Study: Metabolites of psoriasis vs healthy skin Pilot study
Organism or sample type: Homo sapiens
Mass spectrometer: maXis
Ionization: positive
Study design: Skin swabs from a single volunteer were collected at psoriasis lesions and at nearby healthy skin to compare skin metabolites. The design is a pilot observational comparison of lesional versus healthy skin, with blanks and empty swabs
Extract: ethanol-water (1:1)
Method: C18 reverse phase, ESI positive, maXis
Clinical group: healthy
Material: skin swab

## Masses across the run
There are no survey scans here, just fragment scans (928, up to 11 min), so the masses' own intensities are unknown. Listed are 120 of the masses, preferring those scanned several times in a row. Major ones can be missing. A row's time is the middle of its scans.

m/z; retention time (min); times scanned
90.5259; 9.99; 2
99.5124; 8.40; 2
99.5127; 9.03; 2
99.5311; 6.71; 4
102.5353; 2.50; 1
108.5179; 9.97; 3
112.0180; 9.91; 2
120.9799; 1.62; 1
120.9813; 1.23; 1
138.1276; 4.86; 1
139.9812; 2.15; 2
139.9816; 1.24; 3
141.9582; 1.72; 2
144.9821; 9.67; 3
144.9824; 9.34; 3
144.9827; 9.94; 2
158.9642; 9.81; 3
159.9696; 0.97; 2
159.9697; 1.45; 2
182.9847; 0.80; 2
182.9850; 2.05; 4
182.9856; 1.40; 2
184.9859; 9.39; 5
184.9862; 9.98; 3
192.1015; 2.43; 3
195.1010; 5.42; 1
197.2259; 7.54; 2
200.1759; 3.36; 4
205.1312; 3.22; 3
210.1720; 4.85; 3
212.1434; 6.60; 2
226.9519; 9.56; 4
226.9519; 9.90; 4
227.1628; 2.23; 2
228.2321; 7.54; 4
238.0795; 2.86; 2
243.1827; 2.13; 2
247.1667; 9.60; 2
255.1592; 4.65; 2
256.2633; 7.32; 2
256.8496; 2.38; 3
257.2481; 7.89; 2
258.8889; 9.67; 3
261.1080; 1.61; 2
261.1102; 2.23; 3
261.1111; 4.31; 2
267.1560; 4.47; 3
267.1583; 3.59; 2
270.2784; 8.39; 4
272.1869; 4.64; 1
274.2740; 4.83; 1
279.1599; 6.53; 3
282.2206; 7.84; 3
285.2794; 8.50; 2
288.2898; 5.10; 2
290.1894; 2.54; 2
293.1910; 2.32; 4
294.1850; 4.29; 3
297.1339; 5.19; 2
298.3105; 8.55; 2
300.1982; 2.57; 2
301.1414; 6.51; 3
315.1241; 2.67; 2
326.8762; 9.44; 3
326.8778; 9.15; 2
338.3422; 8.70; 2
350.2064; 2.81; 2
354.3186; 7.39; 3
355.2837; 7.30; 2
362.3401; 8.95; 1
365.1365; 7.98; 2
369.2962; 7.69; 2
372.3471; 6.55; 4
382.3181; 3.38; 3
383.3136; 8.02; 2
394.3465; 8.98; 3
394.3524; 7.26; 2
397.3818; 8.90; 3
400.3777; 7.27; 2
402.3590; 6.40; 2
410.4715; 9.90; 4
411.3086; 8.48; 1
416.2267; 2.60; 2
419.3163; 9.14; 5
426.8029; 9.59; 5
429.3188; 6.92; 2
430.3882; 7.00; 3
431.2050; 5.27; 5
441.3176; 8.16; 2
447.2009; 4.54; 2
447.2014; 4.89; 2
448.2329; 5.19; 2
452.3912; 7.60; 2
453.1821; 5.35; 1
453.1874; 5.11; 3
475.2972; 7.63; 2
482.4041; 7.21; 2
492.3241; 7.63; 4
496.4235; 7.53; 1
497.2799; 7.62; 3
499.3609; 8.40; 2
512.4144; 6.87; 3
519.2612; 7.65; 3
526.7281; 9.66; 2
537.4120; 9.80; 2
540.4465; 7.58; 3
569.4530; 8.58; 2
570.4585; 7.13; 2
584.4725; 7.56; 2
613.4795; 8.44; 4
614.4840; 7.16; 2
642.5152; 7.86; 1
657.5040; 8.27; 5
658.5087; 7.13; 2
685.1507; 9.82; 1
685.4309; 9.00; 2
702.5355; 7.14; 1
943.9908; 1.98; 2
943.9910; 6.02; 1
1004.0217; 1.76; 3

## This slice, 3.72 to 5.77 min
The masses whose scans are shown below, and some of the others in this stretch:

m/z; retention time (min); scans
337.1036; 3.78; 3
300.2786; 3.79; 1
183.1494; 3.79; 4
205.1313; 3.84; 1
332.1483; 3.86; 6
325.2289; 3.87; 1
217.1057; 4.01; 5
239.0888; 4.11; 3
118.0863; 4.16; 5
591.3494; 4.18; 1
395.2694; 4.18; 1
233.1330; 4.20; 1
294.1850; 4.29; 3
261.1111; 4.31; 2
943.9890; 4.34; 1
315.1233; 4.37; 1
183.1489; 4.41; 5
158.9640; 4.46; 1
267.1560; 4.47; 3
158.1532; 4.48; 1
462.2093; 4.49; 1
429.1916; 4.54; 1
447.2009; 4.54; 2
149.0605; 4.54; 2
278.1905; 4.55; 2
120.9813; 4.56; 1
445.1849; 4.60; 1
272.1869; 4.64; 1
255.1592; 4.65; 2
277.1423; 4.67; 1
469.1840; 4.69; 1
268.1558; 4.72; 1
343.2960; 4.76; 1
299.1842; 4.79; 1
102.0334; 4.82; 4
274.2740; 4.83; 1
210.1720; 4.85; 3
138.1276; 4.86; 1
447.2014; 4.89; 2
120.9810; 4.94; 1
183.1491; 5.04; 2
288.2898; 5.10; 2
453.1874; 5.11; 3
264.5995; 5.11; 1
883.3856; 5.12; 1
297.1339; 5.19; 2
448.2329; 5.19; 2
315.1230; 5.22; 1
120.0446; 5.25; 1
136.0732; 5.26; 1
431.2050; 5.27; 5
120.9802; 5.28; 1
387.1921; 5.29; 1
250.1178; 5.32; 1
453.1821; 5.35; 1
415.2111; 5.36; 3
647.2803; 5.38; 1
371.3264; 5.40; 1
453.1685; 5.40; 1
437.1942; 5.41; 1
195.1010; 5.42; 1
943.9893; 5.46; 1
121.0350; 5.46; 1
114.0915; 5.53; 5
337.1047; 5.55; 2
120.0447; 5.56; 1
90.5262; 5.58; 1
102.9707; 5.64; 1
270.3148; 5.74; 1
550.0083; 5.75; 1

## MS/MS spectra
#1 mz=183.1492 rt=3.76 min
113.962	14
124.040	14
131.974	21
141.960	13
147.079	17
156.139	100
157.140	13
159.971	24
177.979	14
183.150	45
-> Tentative composition C10H19N2O+. The call may need more than this one scan.

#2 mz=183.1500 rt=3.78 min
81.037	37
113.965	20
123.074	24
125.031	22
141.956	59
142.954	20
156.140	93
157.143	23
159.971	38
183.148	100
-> Tentative composition C10H19N2O+. The call may need more than this one scan. Much of the strong signal is not assigned to this ion.

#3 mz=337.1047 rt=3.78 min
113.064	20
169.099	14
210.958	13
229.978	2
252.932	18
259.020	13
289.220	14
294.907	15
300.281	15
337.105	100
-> Tentative composition C18H18NaO5+. This ion alone may not settle the call.

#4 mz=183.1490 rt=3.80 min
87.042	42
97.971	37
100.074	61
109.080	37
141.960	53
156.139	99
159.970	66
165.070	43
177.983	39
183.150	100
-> Tentative composition C10H19N2O+. The call may need more than this one scan. Much of the strong signal is not assigned to this ion.

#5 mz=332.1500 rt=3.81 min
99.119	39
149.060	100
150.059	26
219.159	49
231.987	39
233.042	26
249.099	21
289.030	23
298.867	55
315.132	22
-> Tentative composition C18H22NO5+. A better scan would help confirm this. Much of the strong signal is not assigned to this ion.

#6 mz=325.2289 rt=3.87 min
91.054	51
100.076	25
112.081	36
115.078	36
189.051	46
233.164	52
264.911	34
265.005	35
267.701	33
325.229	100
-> No annotation.

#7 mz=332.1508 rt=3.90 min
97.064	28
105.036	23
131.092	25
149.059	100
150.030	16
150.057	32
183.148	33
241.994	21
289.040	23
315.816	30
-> Tentative composition C18H22NO5+. A better scan would help confirm this.

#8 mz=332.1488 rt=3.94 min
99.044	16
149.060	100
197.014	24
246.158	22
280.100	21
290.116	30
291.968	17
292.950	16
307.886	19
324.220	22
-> Tentative composition C18H22NO5+. A better scan would help confirm this.

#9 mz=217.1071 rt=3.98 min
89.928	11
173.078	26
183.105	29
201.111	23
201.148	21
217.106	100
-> Tentative composition C10H17O5+. This ion alone may not settle the call.

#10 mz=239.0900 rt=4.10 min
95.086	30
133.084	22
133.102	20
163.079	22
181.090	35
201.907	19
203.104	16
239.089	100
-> Tentative composition C10H16NaO5+. This ion alone may not settle the call.

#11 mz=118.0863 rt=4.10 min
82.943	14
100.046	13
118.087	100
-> Composition C5H12NO2+; not identified further.

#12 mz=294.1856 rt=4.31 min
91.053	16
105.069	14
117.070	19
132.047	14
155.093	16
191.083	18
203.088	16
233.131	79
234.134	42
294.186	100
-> Composition C20H24NO+; not identified further.

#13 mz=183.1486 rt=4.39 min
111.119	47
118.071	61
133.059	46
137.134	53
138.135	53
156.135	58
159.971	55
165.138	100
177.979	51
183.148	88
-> Neutral losses: H2O to 165.138.

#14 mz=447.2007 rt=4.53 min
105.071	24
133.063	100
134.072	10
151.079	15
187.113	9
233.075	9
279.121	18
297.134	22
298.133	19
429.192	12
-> Tentative composition C24H31O8+. A better scan would help confirm this. Much of the strong signal is not assigned to this ion.

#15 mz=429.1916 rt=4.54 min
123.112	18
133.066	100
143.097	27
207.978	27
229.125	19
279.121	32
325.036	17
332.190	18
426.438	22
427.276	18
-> Tentative composition C24H29O7+. This ion alone may not settle the call. Much of the strong signal is not assigned to this ion.

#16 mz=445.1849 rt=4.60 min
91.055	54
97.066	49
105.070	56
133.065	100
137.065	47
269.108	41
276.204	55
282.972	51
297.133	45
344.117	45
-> Unassigned.

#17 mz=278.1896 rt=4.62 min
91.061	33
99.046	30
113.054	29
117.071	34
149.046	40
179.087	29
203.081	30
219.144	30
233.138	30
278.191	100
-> Tentative composition C20H24N+. A better scan would help confirm this. Much of the strong signal is not assigned to this ion.

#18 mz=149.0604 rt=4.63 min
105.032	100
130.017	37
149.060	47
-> Tentative composition C9H9O2+. May be an in-source fragment. Much of the strong signal is not assigned to this ion.

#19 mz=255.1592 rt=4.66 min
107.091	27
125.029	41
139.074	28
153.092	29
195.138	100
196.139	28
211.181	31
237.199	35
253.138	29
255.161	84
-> Neutral losses: C2H4O2 to 195.138.

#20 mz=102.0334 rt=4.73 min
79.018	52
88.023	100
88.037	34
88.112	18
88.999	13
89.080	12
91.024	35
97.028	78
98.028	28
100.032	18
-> No annotation.

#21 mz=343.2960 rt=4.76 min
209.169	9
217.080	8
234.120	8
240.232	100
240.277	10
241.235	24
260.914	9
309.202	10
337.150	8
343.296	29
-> Composition C19H39N2O3+; not identified further.
Peak formulas, by exact mass:
- m/z 240.232 C15H30NO+
- m/z 343.296 precursor

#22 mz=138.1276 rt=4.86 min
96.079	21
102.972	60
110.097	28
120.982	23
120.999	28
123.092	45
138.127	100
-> Tentative composition C9H16N+. Much of the strong signal is not assigned to this ion.

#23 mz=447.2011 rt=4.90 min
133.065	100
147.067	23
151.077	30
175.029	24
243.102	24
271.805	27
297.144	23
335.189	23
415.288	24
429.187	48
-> Tentative composition C24H31O8+. Much of the strong signal is not assigned to this ion.

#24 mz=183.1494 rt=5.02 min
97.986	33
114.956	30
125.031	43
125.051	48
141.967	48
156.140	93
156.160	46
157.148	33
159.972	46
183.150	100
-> Tentative composition C10H19N2O+. The call may need more than this one scan. Much of the strong signal is not assigned to this ion.

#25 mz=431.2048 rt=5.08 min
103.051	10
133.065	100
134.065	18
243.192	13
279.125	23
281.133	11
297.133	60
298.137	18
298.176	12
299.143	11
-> Tentative composition C24H31O7+. A better scan would help confirm this.
Peak formulas, by exact mass:
- m/z 133.065 C9H9O+
- m/z 281.133 C22H17+
- m/z 297.133 C15H21O6+
- m/z 299.143 C22H19O+

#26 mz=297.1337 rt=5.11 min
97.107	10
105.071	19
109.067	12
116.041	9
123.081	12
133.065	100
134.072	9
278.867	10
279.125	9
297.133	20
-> Composition C15H21O6+; not identified further.
Peak formulas, by exact mass:
- m/z 105.071 C8H9+
- m/z 123.081 C8H11O+
- m/z 133.065 C9H9O+
- m/z 297.133 precursor

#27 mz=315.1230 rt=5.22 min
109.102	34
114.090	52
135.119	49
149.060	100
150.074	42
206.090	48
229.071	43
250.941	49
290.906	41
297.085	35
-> Tentative composition C18H19O5+. This ion alone may not settle the call. Much of the strong signal is not assigned to this ion.

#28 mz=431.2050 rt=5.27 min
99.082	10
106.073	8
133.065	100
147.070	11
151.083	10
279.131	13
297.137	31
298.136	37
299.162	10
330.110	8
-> Tentative composition C24H31O7+. A better scan would help confirm this.
Peak formulas, by exact mass:
- m/z 133.065 C9H9O+
- m/z 298.136 C22H18O+•

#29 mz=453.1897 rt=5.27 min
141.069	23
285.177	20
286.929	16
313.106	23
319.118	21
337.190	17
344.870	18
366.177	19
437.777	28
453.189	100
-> Tentative composition C24H30NaO7+. This ion alone may not settle the call.

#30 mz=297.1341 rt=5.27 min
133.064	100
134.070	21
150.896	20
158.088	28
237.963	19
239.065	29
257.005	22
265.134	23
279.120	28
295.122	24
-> Tentative composition C15H21O6+. A better scan would help confirm this. Much of the strong signal is not assigned to this ion.

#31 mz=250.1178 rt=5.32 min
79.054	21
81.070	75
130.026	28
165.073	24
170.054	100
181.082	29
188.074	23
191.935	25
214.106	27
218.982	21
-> No confident match or formula.

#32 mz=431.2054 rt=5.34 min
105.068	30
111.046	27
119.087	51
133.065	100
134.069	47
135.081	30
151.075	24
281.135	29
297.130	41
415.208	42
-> Unknown.

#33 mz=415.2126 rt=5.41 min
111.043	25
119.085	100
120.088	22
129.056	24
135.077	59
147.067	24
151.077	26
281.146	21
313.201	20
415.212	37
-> Tentative composition C24H31O6+. Much of the strong signal is not assigned to this ion.

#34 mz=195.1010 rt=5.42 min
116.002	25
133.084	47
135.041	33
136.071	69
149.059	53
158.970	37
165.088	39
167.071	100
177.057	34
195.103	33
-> Neutral losses: C2H4 to 167.071, C2H6O to 149.059.

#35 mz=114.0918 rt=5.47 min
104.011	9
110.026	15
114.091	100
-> Composition C6H12NO+; not identified further. A better scan would help confirm this.

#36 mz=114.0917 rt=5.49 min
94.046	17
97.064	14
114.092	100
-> Composition C6H12NO+; not identified further. A better scan would help confirm this.

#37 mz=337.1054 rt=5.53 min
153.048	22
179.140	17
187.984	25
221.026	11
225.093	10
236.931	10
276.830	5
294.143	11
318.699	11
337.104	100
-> Tentative composition C18H18NaO5+. This ion alone may not settle the call.

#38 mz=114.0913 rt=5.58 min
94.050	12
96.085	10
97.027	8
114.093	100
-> Composition C6H12NO+; not identified further.

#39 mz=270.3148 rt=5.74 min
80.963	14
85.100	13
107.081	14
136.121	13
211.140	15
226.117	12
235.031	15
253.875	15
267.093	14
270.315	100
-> Tentative composition C18H40N+. A better scan would help confirm this. Much of the strong signal is not assigned to this ion.

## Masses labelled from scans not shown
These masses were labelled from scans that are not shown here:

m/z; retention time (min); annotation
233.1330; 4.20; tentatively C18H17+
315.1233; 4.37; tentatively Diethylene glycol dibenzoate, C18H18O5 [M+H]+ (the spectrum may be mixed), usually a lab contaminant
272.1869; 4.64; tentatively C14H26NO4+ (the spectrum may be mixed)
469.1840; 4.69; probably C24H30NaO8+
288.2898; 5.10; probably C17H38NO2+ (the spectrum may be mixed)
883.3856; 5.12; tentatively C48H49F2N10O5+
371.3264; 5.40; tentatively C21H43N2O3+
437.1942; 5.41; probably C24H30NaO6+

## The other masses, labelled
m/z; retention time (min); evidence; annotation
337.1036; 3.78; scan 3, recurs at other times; tentatively C18H18NaO5+ (perhaps background, or a peak's tail)
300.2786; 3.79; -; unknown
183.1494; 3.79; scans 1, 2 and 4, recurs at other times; tentatively C10H19N2O+ (perhaps background, or a peak's tail)
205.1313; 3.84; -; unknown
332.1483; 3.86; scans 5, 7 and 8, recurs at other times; tentatively C18H22NO5+ (the spectrum may be mixed) (perhaps background, or a peak's tail)
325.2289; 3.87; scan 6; unknown
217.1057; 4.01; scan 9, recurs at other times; tentatively C10H17O5+ (perhaps background, or a peak's tail)
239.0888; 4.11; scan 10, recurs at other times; tentatively C10H16NaO5+ (perhaps background, or a peak's tail)
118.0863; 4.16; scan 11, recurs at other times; probably C5H12NO2+ (perhaps background, or a peak's tail)
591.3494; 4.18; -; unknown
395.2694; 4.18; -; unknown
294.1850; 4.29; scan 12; probably C20H24NO+
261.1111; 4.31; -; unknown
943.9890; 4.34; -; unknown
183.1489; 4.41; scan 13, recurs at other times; unknown (perhaps background, or a peak's tail)
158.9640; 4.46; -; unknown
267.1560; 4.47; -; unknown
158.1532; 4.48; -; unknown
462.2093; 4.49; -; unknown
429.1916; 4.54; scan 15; tentatively C24H29O7+ (the spectrum may be mixed)
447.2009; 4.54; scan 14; tentatively C24H31O8+ (the spectrum may be mixed)
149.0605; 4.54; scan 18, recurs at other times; tentatively C9H9O2+ (the spectrum may be mixed) (perhaps background, or a peak's tail)
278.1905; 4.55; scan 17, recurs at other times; tentatively C20H24N+ (the spectrum may be mixed) (perhaps background, or a peak's tail)
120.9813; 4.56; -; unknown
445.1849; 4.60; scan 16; unknown
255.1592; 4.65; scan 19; unknown
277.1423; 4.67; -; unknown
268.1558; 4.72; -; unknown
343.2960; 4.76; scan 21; C19H39N2O3+
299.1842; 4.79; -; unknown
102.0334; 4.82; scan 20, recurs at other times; unknown (perhaps background, or a peak's tail)
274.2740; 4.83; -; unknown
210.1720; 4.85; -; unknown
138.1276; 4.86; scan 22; tentatively C9H16N+ (the spectrum may be mixed)
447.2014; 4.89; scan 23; tentatively C24H31O8+ (the spectrum may be mixed)
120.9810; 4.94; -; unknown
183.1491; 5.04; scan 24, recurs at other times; tentatively C10H19N2O+ (the spectrum may be mixed) (perhaps background, or a peak's tail)
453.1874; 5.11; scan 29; tentatively C24H30NaO7+
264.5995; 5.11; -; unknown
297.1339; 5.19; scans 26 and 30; C15H21O6+
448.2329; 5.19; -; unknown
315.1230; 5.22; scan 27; tentatively C18H19O5+ (the spectrum may be mixed)
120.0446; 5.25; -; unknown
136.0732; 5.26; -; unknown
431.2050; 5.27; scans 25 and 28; tentatively C24H31O7+
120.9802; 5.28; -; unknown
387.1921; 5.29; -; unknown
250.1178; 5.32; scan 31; unknown
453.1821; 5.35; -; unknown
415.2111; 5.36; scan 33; tentatively C24H31O6+ (the spectrum may be mixed)
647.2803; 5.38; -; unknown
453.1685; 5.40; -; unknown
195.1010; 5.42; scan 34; unknown
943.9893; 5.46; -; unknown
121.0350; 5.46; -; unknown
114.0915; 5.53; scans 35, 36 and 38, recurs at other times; probably C6H12NO+ (perhaps background, or a peak's tail)
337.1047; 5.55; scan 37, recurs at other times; tentatively C18H18NaO5+ (perhaps background, or a peak's tail)
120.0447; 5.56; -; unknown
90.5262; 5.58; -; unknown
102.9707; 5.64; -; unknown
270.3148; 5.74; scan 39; tentatively C18H40N+ (the spectrum may be mixed)
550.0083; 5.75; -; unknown